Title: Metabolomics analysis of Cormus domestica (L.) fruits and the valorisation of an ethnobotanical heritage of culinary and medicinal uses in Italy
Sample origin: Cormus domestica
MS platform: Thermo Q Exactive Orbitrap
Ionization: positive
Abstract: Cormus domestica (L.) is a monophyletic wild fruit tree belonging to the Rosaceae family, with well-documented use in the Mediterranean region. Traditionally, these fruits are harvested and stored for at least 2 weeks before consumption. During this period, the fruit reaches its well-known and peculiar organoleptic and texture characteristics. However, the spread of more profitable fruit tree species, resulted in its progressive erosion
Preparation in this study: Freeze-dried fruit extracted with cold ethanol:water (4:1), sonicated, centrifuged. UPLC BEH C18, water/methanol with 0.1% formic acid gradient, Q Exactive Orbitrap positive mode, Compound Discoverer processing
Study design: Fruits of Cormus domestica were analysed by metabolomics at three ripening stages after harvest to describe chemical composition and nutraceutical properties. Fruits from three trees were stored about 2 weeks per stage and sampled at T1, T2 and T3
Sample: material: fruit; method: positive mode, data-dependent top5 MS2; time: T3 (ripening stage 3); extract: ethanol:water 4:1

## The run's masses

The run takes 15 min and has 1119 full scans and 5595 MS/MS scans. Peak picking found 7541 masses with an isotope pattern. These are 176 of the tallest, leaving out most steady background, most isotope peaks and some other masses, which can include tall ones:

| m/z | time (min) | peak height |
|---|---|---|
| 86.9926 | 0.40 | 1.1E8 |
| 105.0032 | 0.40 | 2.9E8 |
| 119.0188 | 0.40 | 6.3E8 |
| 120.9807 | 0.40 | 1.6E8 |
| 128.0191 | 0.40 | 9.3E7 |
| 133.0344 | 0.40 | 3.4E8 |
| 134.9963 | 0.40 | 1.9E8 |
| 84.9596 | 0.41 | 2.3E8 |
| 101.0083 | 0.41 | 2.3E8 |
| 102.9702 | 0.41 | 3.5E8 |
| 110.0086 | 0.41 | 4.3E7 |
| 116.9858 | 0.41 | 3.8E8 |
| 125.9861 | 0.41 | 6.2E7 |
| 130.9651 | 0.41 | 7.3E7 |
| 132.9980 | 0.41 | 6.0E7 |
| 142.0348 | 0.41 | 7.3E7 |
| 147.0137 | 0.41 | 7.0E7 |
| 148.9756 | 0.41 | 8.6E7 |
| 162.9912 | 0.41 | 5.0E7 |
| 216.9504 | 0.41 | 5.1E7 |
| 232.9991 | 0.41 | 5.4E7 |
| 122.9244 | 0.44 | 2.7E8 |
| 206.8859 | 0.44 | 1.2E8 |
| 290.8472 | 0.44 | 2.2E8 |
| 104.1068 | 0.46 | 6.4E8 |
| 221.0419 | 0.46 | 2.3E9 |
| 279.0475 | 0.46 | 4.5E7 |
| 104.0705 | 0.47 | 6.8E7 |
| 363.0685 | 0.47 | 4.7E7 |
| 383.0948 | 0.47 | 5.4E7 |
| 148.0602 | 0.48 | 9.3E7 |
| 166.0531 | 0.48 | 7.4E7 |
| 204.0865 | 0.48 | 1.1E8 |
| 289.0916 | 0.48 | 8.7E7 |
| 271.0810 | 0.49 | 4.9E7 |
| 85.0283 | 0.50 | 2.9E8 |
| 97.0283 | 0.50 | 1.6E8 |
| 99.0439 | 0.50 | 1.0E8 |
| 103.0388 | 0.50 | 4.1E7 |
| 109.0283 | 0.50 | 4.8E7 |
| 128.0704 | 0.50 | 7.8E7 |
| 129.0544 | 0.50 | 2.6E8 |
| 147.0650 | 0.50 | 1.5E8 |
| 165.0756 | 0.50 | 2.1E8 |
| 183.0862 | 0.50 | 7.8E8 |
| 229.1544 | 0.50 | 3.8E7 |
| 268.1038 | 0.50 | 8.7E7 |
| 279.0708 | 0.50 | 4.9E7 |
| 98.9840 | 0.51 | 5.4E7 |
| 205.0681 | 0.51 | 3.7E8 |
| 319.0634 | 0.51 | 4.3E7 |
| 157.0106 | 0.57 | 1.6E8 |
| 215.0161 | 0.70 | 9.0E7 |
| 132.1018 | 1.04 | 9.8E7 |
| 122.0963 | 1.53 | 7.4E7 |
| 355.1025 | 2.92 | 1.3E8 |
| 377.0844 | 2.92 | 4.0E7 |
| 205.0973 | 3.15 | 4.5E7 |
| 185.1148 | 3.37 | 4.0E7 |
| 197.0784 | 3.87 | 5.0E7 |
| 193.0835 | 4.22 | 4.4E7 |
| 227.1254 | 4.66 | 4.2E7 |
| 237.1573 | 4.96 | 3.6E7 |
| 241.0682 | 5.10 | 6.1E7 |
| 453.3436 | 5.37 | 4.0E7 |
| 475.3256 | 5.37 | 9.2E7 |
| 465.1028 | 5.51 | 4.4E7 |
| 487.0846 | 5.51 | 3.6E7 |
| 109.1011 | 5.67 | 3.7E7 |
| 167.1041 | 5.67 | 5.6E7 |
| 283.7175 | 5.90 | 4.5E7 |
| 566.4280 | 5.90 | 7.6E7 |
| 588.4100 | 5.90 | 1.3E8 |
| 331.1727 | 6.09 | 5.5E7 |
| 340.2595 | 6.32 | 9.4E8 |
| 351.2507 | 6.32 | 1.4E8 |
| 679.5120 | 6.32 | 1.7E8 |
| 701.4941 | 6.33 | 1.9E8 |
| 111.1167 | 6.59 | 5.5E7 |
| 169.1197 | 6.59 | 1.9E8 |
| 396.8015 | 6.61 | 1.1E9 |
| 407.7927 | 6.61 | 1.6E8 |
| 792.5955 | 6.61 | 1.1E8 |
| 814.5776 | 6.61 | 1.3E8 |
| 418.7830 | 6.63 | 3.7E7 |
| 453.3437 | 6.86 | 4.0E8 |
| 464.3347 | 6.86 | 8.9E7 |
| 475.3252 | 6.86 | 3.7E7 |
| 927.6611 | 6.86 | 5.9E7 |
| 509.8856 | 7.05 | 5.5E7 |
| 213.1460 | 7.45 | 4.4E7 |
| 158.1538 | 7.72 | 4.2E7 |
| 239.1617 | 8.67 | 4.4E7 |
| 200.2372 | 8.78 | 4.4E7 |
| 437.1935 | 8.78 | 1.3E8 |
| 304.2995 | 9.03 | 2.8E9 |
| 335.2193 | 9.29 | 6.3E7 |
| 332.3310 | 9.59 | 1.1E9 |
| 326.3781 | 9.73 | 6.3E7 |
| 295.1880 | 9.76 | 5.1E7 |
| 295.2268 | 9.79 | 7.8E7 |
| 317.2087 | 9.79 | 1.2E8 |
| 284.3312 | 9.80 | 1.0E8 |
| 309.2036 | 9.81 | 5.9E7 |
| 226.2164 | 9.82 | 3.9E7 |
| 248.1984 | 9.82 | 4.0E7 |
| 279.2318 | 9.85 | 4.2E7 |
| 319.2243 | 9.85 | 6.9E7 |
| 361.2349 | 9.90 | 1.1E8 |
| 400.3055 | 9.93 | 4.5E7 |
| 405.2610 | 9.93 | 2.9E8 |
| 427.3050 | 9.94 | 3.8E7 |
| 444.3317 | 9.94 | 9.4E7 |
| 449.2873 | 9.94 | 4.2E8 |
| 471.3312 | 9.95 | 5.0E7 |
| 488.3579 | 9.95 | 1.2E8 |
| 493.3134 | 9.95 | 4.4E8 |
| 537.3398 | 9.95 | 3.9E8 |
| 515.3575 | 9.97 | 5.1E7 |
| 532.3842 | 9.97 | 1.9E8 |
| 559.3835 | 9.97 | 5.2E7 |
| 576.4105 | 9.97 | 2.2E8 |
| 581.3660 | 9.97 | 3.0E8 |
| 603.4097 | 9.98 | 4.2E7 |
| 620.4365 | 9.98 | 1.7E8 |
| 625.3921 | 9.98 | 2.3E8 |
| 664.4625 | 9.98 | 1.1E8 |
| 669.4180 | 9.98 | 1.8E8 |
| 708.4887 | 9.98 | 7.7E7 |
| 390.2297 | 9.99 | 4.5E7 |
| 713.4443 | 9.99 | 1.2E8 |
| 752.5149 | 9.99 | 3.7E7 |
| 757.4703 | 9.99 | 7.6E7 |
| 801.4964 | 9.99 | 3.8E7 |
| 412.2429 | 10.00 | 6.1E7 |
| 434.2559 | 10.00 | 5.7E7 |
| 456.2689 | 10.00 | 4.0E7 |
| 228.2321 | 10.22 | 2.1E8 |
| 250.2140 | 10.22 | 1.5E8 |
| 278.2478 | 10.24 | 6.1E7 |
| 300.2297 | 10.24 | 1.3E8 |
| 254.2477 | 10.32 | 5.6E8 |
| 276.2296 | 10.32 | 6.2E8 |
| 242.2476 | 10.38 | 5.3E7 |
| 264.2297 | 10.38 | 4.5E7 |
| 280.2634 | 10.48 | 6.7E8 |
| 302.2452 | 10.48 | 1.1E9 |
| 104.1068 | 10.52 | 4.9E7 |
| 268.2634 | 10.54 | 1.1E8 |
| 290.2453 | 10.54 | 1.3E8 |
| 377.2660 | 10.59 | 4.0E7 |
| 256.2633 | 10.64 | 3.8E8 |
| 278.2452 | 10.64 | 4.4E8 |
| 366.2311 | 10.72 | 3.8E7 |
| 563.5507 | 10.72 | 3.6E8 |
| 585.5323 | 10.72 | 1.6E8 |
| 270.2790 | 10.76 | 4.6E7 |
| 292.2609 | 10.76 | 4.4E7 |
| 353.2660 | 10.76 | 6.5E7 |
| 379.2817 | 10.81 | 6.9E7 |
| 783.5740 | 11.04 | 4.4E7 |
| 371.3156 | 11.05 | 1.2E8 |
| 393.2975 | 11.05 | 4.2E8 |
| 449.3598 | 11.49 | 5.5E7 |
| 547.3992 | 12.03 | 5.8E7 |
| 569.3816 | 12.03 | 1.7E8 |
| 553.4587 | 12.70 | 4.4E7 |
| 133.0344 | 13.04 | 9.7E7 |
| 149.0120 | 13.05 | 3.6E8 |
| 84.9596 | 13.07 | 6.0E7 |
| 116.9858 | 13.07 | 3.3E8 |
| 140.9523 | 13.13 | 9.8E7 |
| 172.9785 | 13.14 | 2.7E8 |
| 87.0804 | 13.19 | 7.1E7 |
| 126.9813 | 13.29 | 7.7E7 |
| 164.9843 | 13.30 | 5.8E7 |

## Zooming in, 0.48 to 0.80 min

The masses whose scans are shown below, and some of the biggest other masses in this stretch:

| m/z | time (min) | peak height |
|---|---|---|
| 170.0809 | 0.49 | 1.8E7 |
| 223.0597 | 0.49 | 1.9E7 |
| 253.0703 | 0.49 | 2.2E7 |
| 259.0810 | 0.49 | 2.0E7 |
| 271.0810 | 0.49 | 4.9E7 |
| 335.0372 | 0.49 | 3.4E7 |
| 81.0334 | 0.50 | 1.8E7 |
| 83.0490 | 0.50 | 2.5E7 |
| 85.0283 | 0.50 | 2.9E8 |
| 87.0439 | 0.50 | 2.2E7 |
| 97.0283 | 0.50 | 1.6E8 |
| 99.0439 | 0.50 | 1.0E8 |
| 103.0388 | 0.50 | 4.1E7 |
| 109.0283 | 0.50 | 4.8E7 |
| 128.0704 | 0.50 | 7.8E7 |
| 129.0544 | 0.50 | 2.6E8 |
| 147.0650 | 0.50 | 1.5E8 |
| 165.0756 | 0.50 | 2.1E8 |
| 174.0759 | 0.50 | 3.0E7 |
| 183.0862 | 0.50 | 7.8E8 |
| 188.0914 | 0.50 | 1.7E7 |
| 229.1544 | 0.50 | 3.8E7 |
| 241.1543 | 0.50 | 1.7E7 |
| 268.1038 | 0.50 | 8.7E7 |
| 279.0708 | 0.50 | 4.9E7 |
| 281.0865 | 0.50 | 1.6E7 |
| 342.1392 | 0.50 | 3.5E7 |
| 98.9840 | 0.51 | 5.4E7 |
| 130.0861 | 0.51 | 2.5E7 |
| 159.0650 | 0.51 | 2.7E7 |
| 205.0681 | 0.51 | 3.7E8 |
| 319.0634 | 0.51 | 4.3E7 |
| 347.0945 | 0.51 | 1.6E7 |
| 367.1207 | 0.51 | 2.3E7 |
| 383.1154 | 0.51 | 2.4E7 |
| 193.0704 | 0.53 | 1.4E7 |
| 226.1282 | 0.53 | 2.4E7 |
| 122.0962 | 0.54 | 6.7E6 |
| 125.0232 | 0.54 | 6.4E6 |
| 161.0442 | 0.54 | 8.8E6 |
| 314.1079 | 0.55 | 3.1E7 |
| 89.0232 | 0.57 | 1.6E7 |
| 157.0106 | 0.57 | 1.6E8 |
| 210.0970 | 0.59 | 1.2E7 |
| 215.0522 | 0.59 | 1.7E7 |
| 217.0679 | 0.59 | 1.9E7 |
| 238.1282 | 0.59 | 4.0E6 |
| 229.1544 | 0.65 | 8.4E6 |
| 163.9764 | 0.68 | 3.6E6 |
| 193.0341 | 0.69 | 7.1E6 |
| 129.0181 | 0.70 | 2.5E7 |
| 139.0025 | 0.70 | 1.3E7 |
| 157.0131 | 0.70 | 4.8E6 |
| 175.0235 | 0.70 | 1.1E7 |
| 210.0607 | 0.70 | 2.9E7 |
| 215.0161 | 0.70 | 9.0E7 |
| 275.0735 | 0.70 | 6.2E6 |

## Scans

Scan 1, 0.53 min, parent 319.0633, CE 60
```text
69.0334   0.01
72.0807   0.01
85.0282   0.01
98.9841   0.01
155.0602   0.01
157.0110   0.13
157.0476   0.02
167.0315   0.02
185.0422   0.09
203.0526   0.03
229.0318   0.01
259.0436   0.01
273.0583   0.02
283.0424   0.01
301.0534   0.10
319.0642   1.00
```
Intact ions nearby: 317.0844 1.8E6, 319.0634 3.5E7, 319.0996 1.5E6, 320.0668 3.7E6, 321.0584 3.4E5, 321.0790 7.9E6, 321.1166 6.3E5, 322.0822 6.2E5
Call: Ion C10H16NaO10+, likely [M+Na]+ of C10H16O10; structure open.
Peak formulas, by exact mass:
- 69.0334: C4H5O+
- 85.0282: C4H5O2+
- 157.0110: C4H6NaO5+
- 157.0476: C5H10NaO4+
- 167.0315: C6H8NaO4+
- 185.0422: C6H10NaO5+
- 203.0526: C6H12NaO6+
- 229.0318: C7H10NaO7+ (C3H6O3 lost)
- 259.0436: C8H12NaO8+ (C2H4O2 lost)
- 273.0583: C9H14NaO8+ (CH2O2 lost)
- 301.0534: C10H14NaO9+ (H2O lost)
- 319.0642: C10H16NaO10+ precursor
Possible structures for C10H16O10 [M+Na]+ (probability):
- 6% O=C(O)CC(OCC1OC(O)C(O)C(O)C1O)C(=O)O (in silico)
- 5% O=CC(O)C(O)C(O)C(O)COC(=O)C(O)CC(=O)O (in silico)
- 3% O=C(O)CC(O)C(=O)OCC1OC(O)C(O)C(O)C1O
- 3% O=CC(OC(=O)C(O)CC(=O)O)C(O)C(O)C(O)CO
- 83% other

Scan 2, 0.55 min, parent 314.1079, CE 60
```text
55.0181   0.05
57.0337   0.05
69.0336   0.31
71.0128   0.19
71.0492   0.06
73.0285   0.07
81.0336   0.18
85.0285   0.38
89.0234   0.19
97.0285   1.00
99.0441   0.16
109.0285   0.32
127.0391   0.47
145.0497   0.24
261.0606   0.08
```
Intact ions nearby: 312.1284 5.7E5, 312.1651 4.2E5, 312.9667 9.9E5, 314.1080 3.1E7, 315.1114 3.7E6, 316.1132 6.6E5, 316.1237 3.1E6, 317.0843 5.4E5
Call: Comes out with scan 1, and together they fit one molecule, C10H16O10, as [M+Na]+ there and [M+NH4]+ here. So this ion is probably C10H20NO10+.
Peak formulas, by exact mass:
- 55.0181: C3H3O+
- 57.0337: C3H5O+
- 69.0336: C4H5O+
- 71.0128: C3H3O2+
- 71.0492: C4H7O+
- 73.0285: C3H5O2+
- 81.0336: C5H5O+
- 85.0285: C4H5O2+
- 89.0234: C3H5O3+
- 97.0285: C5H5O2+
- 99.0441: C5H7O2+
- 109.0285: C6H5O2+
- 127.0391: C6H7O3+
- 145.0497: C6H9O4+
- 261.0606: C10H13O8+ (2 H2O + NH3 lost)
Possible structures for C10H16O10 [M+NH4]+ (probability):
- 10% O=CC(OC(=O)C(O)CC(=O)O)C(O)C(O)C(O)CO
- 9% O=C(CC(O)C(=O)O)OCC1OC(O)C(O)C(O)C1O (in silico)
- 7% O=C(O)CC(O)C(=O)OCC1OC(O)C(O)C(O)C1O
- 74% other

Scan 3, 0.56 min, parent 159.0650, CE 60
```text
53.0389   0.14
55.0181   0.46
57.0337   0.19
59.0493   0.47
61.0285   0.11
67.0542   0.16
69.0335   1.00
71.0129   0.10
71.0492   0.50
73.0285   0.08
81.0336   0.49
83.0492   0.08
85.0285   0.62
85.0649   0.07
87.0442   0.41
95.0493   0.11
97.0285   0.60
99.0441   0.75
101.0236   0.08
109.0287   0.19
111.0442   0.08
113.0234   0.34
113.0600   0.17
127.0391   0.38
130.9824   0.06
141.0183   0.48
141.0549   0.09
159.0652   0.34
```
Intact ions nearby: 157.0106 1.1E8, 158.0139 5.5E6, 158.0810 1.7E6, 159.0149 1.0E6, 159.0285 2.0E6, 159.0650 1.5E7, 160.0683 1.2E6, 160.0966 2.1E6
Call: Ion C7H11O4+, likely [M+H]+ of C7H10O4; structure open.
Peak formulas, by exact mass:
- 53.0389: C4H5+
- 55.0181: C3H3O+
- 57.0337: C3H5O+
- 59.0493: C3H7O+
- 61.0285: C2H5O2+ (C5H6O2 lost)
- 67.0542: C5H7+ (C2H4O4 lost)
- 69.0335: C4H5O+ (C3H6O3 lost)
- 71.0129: C3H3O2+ (C4H8O2 lost)
- 71.0492: C4H7O+ (C3H4O3 lost)
- 73.0285: C3H5O2+ (C4H6O2 lost)
- 81.0336: C5H5O+ (C2H6O3 lost)
- 83.0492: C5H7O+ (C2H4O3 lost)
- 85.0285: C4H5O2+ (C3H6O2 lost)
- 85.0649: C5H9O+ (C2H2O3 lost)
- 87.0442: C4H7O2+ (C3H4O2 lost)
- 95.0493: C6H7O+ (CH2O2 + H2O lost)
- 97.0285: C5H5O2+ (C2H6O2 lost)
- 99.0441: C5H7O2+ (C2H4O2 lost)
- 101.0236: C4H5O3+ (C3H6O lost)
- 109.0287: C6H5O2+
- 111.0442: C6H7O2+ (CH4O2 lost)
- 113.0234: C5H5O3+ (C2H6O lost)
- 113.0600: C6H9O2+ (CH2O2 lost)
- 127.0391: C6H7O3+ (CH4O lost)
- 141.0549: C7H9O3+ (H2O lost)
- 159.0652: C7H11O4+ precursor

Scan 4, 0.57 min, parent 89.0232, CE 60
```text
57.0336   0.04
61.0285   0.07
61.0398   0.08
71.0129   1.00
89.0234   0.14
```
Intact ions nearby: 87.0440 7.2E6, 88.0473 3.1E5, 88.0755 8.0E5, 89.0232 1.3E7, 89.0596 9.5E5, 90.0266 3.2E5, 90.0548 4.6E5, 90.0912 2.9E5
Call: The ion is C3H5O3+.
Peak formulas, by exact mass:
- 61.0285: C2H5O2+ (CO lost)
- 71.0129: C3H3O2+ (H2O lost)
- 89.0234: C3H5O3+ precursor

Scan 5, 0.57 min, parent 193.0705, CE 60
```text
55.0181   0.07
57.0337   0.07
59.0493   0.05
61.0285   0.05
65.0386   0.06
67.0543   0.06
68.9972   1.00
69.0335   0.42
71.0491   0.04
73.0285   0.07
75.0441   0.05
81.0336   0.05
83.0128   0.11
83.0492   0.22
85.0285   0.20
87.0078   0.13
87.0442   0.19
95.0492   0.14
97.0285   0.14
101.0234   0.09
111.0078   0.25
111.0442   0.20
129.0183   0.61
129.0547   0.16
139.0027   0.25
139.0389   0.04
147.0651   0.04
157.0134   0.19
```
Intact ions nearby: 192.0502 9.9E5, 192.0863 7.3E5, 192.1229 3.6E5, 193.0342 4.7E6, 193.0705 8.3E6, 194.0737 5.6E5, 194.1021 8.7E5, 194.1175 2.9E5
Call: Ion C7H13O6+, likely [M+H]+ of C7H12O6; structure open.
Peak formulas, by exact mass:
- 55.0181: C3H3O+
- 57.0337: C3H5O+
- 59.0493: C3H7O+
- 61.0285: C2H5O2+
- 65.0386: C5H5+
- 67.0543: C5H7+
- 68.9972: C3HO2+
- 69.0335: C4H5O+
- 71.0491: C4H7O+
- 73.0285: C3H5O2+
- 75.0441: C3H7O2+
- 81.0336: C5H5O+
- 83.0128: C4H3O2+
- 83.0492: C5H7O+
- 85.0285: C4H5O2+
- 87.0078: C3H3O3+
- 87.0442: C4H7O2+
- 95.0492: C6H7O+
- 97.0285: C5H5O2+
- 101.0234: C4H5O3+ (C3H8O3 lost)
- 111.0078: C5H3O3+
- 111.0442: C6H7O2+
- 129.0183: C5H5O4+
- 129.0547: C6H9O3+ (CH2O2 + H2O lost)
- 139.0389: C7H7O3+ (3 H2O lost)
- 147.0651: C6H11O4+ (CH2O2 lost)
Possible structures for C7H12O6 [M+H]+ (probability):
- 18% Quinic acid, O=C(O)C1(O)CC(O)C(O)C(O)C1
- 4% 2-(3,4,5-trihydroxyoxan-2-yl)acetic acid, O=C(O)CC1OCC(O)C(O)C1O
- 3% 3,4,5-trihydroxy-6-methyloxane-2-carboxylic acid, CC1OC(C(=O)O)C(O)C(O)C1O
- 75% other

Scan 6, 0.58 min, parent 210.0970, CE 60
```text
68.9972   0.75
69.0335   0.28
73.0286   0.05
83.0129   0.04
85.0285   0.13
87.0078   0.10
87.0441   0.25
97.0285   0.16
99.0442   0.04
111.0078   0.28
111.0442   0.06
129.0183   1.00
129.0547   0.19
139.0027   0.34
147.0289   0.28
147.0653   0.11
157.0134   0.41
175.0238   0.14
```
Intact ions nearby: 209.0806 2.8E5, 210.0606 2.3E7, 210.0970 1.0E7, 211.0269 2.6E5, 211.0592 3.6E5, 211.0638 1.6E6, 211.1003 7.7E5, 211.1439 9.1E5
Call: Ion C7H16NO6+, likely [M+NH4]+ of C7H12O6; structure open.
Peak formulas, by exact mass:
- 68.9972: C3HO2+
- 69.0335: C4H5O+
- 73.0286: C3H5O2+
- 83.0129: C4H3O2+
- 85.0285: C4H5O2+
- 87.0078: C3H3O3+
- 87.0441: C4H7O2+
- 97.0285: C5H5O2+
- 99.0442: C5H7O2+
- 111.0078: C5H3O3+
- 111.0442: C6H7O2+
- 129.0183: C5H5O4+
- 129.0547: C6H9O3+
- 147.0289: C5H7O5+
- 147.0653: C6H11O4+ (CH5NO2 lost)

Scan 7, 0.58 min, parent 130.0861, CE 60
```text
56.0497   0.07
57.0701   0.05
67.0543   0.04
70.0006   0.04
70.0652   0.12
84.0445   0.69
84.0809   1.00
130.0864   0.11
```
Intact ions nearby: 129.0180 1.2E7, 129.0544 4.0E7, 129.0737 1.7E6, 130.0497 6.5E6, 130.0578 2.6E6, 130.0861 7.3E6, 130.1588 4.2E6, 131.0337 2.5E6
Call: Tentative: Pipecolic acid (C6H11NO2, [M+H]+), O=C(O)C1CCCCN1, or a close isomer. Compound class: Carboxylic acids and derivatives.
Peak formulas, by exact mass:
- 56.0497: C3H6N+ (C3H6O2 lost)
- 57.0701: C4H9+ (C2H3NO2 lost)
- 84.0445: C4H6NO+ (C2H6O lost)
- 84.0809: C5H10N+ (CH2O2 lost)
- 130.0864: C6H12NO2+ precursor

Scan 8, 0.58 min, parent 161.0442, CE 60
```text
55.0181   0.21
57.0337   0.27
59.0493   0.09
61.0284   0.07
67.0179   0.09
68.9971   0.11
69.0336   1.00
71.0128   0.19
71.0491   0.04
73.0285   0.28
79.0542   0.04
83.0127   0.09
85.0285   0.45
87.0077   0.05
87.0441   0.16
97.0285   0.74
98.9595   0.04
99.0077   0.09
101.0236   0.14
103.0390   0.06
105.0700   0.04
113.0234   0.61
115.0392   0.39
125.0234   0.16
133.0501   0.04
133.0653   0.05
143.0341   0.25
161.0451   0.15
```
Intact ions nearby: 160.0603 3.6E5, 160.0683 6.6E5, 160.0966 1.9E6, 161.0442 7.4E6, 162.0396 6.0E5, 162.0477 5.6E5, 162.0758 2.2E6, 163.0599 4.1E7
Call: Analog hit: Glucono-1,5-lactone | O=C1OC(CO)C(O)C(O)C1O | [M+H]+ | delta -18.0106 | -H2O. Ion formula C6H9O5+. The link is tentative.
Peak formulas, by exact mass:
- 55.0181: C3H3O+
- 57.0337: C3H5O+
- 59.0493: C3H7O+
- 61.0284: C2H5O2+
- 67.0179: C4H3O+ (C2H6O4 lost)
- 69.0336: C4H5O+ (C2H4O4 lost)
- 71.0128: C3H3O2+ (C3H6O3 lost)
- 71.0491: C4H7O+ (C2H2O4 lost)
- 73.0285: C3H5O2+ (C3H4O3 lost)
- 83.0127: C4H3O2+ (C2H6O3 lost)
- 85.0285: C4H5O2+ (C2H4O3 lost)
- 87.0441: C4H7O2+ (C2H2O3 lost)
- 97.0285: C5H5O2+ (CH2O2 + H2O lost)
- 103.0390: C4H7O3+ (C2H2O2 lost)
- 113.0234: C5H5O3+ (CH4O2 lost)
- 115.0392: C5H7O3+ (CH2O2 lost)
- 125.0234: C6H5O3+ (2 H2O lost)
- 133.0501: C5H9O4+ (CO lost)
- 143.0341: C6H7O4+ (H2O lost)
- 161.0451: C6H9O5+ precursor

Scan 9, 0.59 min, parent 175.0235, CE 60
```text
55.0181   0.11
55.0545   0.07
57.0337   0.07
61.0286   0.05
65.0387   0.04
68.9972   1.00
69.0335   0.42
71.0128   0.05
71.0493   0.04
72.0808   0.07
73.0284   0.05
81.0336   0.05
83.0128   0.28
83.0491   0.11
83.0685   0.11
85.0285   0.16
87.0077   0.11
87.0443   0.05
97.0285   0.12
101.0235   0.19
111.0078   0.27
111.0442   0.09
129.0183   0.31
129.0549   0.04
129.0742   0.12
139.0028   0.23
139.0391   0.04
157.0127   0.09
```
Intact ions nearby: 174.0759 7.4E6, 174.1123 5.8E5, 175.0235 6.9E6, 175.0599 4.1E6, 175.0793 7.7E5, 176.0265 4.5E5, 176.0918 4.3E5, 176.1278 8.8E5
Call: Ion C6H7O6+, likely [M+H]+ of C6H6O6; structure open.
Peak formulas, by exact mass:
- 55.0181: C3H3O+
- 57.0337: C3H5O+
- 61.0286: C2H5O2+
- 68.9972: C3HO2+
- 69.0335: C4H5O+
- 71.0128: C3H3O2+
- 73.0284: C3H5O2+
- 83.0128: C4H3O2+ (C2H4O4 lost)
- 85.0285: C4H5O2+ (C2H2O4 lost)
- 87.0077: C3H3O3+ (C3H4O3 lost)
- 87.0443: C4H7O2+ (C2O4 lost)
- 97.0285: C5H5O2+ (CH2O4 lost)
- 101.0235: C4H5O3+ (C2H2O3 lost)
- 111.0078: C5H3O3+ (CH2O2 + H2O lost)
- 129.0183: C5H5O4+ (CH2O2 lost)
- 157.0127: C6H5O5+ (H2O lost)
Possible structures (probability):
- 7% 3,4-dihydroxyhexa-2,4-dienedioic acid, O=C(O)C=C(O)C(O)=CC(=O)O as [M+H]+
- 6% Citric acid, O=C(O)CC(O)(CC(=O)O)C(=O)O as [M+H-H2O]+
- 3% Aconitic acid, O=C(O)C=C(CC(=O)O)C(=O)O as [M+H]+
- 84% other

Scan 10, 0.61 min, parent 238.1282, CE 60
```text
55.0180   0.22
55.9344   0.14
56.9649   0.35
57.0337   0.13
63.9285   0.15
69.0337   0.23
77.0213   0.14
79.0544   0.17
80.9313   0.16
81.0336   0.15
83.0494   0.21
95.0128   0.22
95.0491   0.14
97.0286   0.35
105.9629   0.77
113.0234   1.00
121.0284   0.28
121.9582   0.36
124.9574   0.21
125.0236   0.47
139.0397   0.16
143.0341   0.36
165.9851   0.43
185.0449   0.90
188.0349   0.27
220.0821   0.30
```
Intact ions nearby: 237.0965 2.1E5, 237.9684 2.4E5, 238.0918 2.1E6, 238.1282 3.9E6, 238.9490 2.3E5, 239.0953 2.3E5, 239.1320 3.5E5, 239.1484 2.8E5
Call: Ion formula probably C9H20NO6+. Another ion of the same compound would help confirm this. Much of the strong signal is not assigned to this ion.

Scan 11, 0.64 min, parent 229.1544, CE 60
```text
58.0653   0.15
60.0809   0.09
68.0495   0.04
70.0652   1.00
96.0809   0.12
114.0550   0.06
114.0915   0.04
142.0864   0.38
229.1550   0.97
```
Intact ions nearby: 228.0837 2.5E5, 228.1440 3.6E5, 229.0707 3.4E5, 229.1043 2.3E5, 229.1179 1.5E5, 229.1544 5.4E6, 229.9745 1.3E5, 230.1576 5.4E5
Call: The ion is C11H21N2O3+. Class: Carboxylic acids and derivatives.
Peak formulas, by exact mass:
- 58.0653: C3H8N+
- 60.0809: C3H10N+
- 68.0495: C4H6N+
- 70.0652: C4H8N+
- 96.0809: C6H10N+
- 114.0550: C5H8NO2+
- 114.0915: C6H12NO+
- 142.0864: C7H12NO2+ (C4H9NO lost)
- 229.1550: C11H21N2O3+ precursor

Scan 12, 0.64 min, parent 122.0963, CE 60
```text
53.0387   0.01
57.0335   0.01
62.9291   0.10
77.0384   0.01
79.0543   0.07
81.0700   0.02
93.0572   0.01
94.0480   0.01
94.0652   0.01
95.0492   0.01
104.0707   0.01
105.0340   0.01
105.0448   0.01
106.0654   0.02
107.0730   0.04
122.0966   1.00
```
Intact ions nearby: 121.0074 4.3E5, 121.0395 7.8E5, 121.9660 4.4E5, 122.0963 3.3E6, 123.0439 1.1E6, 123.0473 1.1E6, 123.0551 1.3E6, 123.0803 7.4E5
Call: Ion C8H12N+, likely [M+H]+ of C8H11N; structure open. Class: Pyridines and derivatives.
Peak formulas, by exact mass:
- 53.0387: C4H5+ (C4H7N lost)
- 77.0384: C6H5+ (C2H7N lost)
- 79.0543: C6H7+ (C2H5N lost)
- 81.0700: C6H9+ (C2H3N lost)
- 94.0652: C6H8N+ (C2H4 lost)
- 106.0654: C7H8N+ (CH4 lost)
- 107.0730: C7H9N+•
- 122.0966: C8H12N+ precursor
Possible structures for C8H11N [M+H]+ (probability):
- 43% 2,4,6-Trimethylpyridine, Cc1cc(C)nc(C)c1
- 4% 2,3,6-trimethylpyridine, Cc1ccc(C)c(C)n1
- 53% other

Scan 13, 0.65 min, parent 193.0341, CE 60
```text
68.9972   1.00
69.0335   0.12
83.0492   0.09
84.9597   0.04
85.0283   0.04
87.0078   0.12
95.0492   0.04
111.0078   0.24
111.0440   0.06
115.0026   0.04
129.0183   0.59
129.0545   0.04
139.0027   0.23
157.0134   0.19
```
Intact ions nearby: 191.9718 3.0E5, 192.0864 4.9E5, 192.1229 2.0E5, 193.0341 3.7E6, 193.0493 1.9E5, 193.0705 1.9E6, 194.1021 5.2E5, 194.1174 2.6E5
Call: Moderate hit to Citric acid, OC(=O)C(O)(CC(=O)O)CC(=O)O; C6H8O7 as [M+H]+. The formula is firmer than the structure. Class: Carboxylic acids and derivatives.
Peak formulas, by exact mass:
- 68.9972: C3HO2+
- 87.0078: C3H3O3+
- 111.0078: C5H3O3+
- 115.0026: C4H3O4+ (C2H6O3 lost)
- 129.0183: C5H5O4+ (CH2O2 + H2O lost)

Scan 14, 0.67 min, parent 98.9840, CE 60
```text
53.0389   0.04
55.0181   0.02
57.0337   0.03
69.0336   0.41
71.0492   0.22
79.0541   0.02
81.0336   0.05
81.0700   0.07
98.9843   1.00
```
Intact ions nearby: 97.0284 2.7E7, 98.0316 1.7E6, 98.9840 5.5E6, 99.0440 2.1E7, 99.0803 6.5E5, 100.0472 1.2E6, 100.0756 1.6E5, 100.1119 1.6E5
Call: No annotation. The spectrum may be mixed.

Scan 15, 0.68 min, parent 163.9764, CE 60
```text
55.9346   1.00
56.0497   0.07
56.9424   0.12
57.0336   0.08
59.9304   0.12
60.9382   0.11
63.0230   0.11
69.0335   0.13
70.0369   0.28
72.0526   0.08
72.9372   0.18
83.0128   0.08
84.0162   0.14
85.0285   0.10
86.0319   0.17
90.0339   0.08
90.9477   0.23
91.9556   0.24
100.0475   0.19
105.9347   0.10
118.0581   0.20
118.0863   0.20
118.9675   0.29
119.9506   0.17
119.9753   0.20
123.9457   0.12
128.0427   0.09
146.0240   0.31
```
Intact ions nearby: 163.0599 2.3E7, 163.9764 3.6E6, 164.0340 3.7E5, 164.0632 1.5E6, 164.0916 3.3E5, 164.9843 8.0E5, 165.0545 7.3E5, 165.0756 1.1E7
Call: Probably not a sample metabolite as such: iron adduct ion, FeC3H8O4+.

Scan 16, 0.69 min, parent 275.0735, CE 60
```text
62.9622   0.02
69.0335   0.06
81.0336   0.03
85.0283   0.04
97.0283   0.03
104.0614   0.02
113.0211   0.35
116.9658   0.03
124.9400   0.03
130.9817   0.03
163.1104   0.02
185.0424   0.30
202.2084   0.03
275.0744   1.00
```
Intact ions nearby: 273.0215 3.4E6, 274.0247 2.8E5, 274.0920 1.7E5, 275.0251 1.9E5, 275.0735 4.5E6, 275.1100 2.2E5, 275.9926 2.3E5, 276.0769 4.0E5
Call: Ion C9H16NaO8+, likely [M+Na]+ of C9H16O8; structure open.
Peak formulas, by exact mass:
- 69.0335: C4H5O+
- 81.0336: C5H5O+
- 85.0283: C4H5O2+
- 97.0283: C5H5O2+
- 113.0211: C3H6NaO3+
- 185.0424: C6H10NaO5+ (C3H6O3 lost)
- 275.0744: C9H16NaO8+ precursor

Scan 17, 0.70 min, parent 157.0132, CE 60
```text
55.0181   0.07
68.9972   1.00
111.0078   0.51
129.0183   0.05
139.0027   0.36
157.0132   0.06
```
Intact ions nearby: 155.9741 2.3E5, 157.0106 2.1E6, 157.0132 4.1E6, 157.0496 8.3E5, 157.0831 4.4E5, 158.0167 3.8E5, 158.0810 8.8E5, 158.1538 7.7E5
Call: Elutes with scan 13, and the two masses fit one molecule, C6H8O7, as [M+H]+ there and [M+H-2H2O]+ here. The ion is then C6H5O5+.
Peak formulas, by exact mass:
- 55.0181: C3H3O+
- 68.9972: C3HO2+ (C3H4O3 lost)
- 111.0078: C5H3O3+ (CH2O2 lost)
- 129.0183: C5H5O4+ (CO lost)
- 157.0132: C6H5O5+ precursor

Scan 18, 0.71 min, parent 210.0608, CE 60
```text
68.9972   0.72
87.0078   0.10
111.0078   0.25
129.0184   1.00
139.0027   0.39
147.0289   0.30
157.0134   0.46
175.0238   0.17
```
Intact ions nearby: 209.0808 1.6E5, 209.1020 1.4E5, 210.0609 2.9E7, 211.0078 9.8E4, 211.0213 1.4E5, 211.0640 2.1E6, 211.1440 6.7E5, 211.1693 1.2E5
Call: Appears at about the same time as scan 13, and together they fit one molecule, C6H8O7, as [M+H]+ there and [M+NH4]+ here. C6H8O7, seen as [M+NH4]+. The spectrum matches Citric acid, O=C(O)CC(O)(CC(=O)O)C(=O)O (MSI level 2). (Organic acids and derivatives > Carboxylic acids and derivatives).
Peak formulas, by exact mass:
- 68.9972: C3HO2+
- 87.0078: C3H3O3+
- 111.0078: C5H3O3+
- 129.0184: C5H5O4+
- 147.0289: C5H7O5+ (CH5NO2 lost)
- 157.0134: C6H5O5+ (2 H2O + NH3 lost)
- 175.0238: C6H7O6+ (H2O + NH3 lost)

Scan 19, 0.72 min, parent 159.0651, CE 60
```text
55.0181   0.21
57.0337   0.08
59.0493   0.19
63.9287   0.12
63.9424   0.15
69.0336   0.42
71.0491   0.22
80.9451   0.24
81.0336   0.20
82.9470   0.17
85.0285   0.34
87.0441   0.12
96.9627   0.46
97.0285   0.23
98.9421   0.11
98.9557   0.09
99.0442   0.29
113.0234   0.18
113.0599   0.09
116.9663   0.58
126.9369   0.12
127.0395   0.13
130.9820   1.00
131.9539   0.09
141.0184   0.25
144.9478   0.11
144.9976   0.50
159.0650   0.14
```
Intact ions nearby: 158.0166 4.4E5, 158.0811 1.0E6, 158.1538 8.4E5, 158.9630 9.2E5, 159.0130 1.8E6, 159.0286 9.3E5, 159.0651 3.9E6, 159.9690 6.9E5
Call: Ion formula probably C7H11O4+. May be an in-source fragment. Much of the strong signal is not assigned to this ion. The spectrum may be mixed.

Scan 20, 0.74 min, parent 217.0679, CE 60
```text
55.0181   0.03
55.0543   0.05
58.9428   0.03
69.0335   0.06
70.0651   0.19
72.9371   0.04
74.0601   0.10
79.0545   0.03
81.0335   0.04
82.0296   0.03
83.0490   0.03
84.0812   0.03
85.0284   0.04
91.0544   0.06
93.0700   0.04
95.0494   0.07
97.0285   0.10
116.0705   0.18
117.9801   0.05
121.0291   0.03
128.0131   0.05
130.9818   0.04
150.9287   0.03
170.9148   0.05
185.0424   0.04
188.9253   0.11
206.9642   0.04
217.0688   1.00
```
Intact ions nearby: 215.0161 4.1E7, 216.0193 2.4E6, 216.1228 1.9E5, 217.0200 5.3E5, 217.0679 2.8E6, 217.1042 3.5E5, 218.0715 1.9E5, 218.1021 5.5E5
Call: Precursor loses CH4O to 185.0424. By mass alone: 93.0700 C7H9+, 91.0544 C7H7+, 81.0335 C5H5O+, 79.0545 C6H7+, 74.0601 C3H8NO+, 70.0651 C4H8N+, 55.0543 C4H7+, 55.0181 C3H3O+. Possible markers: 91.0544 (benzyl or tropylium), 70.0651 (proline immonium).

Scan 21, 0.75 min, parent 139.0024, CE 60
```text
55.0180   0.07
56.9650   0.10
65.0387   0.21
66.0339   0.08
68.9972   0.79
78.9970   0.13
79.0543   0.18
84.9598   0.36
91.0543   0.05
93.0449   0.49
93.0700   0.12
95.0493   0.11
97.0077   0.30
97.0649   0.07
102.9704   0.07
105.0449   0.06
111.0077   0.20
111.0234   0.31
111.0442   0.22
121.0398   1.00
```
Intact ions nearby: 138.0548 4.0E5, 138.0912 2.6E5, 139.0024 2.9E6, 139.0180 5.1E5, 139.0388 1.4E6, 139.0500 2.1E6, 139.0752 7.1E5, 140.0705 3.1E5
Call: Appears at about the same time as scan 18, whose fragments include this mass, so it may be a piece broken off in the ion source. From this scan alone: Ion formula probably C6H3O4+. Much of the strong signal is not assigned to this ion. The spectrum may be mixed.

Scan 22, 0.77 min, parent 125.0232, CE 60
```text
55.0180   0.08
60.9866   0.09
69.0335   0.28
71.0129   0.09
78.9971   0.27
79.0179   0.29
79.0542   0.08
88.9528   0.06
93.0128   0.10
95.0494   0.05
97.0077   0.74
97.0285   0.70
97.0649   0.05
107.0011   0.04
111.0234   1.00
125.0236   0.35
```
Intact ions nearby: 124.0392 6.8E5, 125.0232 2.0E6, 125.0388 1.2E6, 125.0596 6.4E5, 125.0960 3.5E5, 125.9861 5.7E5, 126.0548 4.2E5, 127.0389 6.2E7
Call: Elutes with scan 8, whose fragments include this mass, so it may be a piece formed before the scan. Without that clue: Ion formula probably C6H5O3+. Much of the strong signal is not assigned to this ion. The spectrum may be mixed.

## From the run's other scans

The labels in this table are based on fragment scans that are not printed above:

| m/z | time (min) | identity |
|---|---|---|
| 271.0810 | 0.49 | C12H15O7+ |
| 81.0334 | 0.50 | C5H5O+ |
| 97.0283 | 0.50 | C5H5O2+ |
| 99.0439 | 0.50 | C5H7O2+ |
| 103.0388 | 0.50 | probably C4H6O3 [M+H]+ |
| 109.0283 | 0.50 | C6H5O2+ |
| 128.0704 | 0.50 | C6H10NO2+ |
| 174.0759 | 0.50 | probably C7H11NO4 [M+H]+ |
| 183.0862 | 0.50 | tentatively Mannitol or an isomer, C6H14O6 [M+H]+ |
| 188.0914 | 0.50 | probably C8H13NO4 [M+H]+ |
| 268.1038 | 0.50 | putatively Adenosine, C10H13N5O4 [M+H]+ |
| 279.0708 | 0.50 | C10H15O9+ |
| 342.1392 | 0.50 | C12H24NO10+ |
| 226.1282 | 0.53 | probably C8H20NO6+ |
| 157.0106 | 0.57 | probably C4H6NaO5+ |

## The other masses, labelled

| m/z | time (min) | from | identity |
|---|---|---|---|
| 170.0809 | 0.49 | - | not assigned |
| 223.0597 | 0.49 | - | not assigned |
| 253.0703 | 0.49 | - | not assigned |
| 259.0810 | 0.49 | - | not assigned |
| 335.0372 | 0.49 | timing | probably [M+K]+ of the molecule that gives 319.0634 (C10H16O10) |
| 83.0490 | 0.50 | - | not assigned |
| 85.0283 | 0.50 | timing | probably [M+H-H2O]+ of the molecule that gives 103.0388 (C4H6O3) |
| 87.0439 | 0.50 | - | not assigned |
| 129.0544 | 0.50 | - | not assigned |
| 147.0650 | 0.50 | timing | probably [M+H-2H2O]+ of the molecule that gives 183.0862 (tentatively Mannitol or an isomer) |
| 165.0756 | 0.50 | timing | probably [M+H-H2O]+ of the molecule that gives 183.0862 (tentatively Mannitol or an isomer) |
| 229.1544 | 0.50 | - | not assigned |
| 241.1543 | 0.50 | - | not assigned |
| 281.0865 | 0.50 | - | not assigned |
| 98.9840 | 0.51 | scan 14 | not assigned |
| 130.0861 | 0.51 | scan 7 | tentatively Pipecolic acid or an isomer, C6H11NO2 [M+H]+ |
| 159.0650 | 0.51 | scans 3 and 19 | probably C7H10O4 [M+H]+ |
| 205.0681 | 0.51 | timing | probably [M+Na]+ of the molecule that gives 183.0862 (tentatively Mannitol or an isomer) |
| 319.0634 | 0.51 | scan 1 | probably C10H16O10 [M+Na]+ |
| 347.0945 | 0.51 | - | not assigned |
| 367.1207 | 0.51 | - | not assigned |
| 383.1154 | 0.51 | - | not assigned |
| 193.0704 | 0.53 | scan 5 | probably C7H12O6 [M+H]+ |
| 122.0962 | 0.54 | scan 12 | probably C8H11N [M+H]+ |
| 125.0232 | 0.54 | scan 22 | tentatively C6H5O3+ (the spectrum may be mixed) |
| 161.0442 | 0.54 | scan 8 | C6H9O5+ |
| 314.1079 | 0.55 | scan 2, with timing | probably [M+NH4]+ of the molecule that gives 319.0634 (C10H16O10) |
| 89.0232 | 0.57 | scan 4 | C3H5O3+ |
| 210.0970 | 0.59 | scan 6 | probably C7H12O6 [M+NH4]+ |
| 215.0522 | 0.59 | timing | probably [M+Na]+ of the molecule that gives 210.0970 (C7H12O6) |
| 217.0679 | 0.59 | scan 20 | not assigned |
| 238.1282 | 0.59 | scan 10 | tentatively C9H20NO6+ (the spectrum may be mixed) |
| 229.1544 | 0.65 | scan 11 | C11H21N2O3+ |
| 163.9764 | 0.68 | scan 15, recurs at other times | probably an iron adduct ion (perhaps background, or a peak's tail) |
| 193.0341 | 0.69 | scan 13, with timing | probably [M+H]+ of the molecule that gives 210.0607 (putatively Citric acid) |
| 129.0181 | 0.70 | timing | probably an in-source fragment of the molecule that gives 210.0607 (putatively Citric acid) |
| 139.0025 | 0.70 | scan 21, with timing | C6H3O4+, probably an in-source fragment of the molecule that gives 210.0607 (putatively Citric acid) |
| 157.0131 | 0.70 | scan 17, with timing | probably [M+H-2H2O]+ of the molecule that gives 210.0607 (putatively Citric acid) |
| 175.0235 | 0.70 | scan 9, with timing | probably [M+H-H2O]+ of the molecule that gives 210.0607 (putatively Citric acid) |
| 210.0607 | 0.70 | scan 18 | putatively Citric acid, C6H8O7 [M+NH4]+ |
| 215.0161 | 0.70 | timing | probably [M+Na]+ of the molecule that gives 210.0607 (putatively Citric acid) |
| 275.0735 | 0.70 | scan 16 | probably C9H16O8 [M+Na]+ |

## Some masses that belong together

- At 0.50 min, 4 masses probably come from one molecule, tentatively Mannitol or an isomer (C6H14O6): 183.0862 [M+H]+, 205.0681 [M+Na]+, 165.0756 [M+H-H2O]+ and 147.0650 [M+H-2H2O]+.
- At 0.50 min, 2 masses probably come from one molecule, C4H6O3: 103.0388 [M+H]+ and 85.0283 [M+H-H2O]+.
- At 0.51 min, 3 masses probably come from one molecule, C10H16O10: 319.0634 [M+Na]+, 314.1079 [M+NH4]+ and 335.0372 [M+K]+.
- At 0.59 min, 2 masses probably come from one molecule, C7H12O6: 210.0970 [M+NH4]+ and 215.0522 [M+Na]+.
- At 0.70 min, 7 masses probably come from one molecule, putatively Citric acid (C6H8O7): 210.0607 [M+NH4]+, 193.0341 [M+H]+, 215.0161 [M+Na]+, 175.0235 [M+H-H2O]+, 157.0131 [M+H-2H2O]+, 129.0181 fragment and 139.0025 fragment.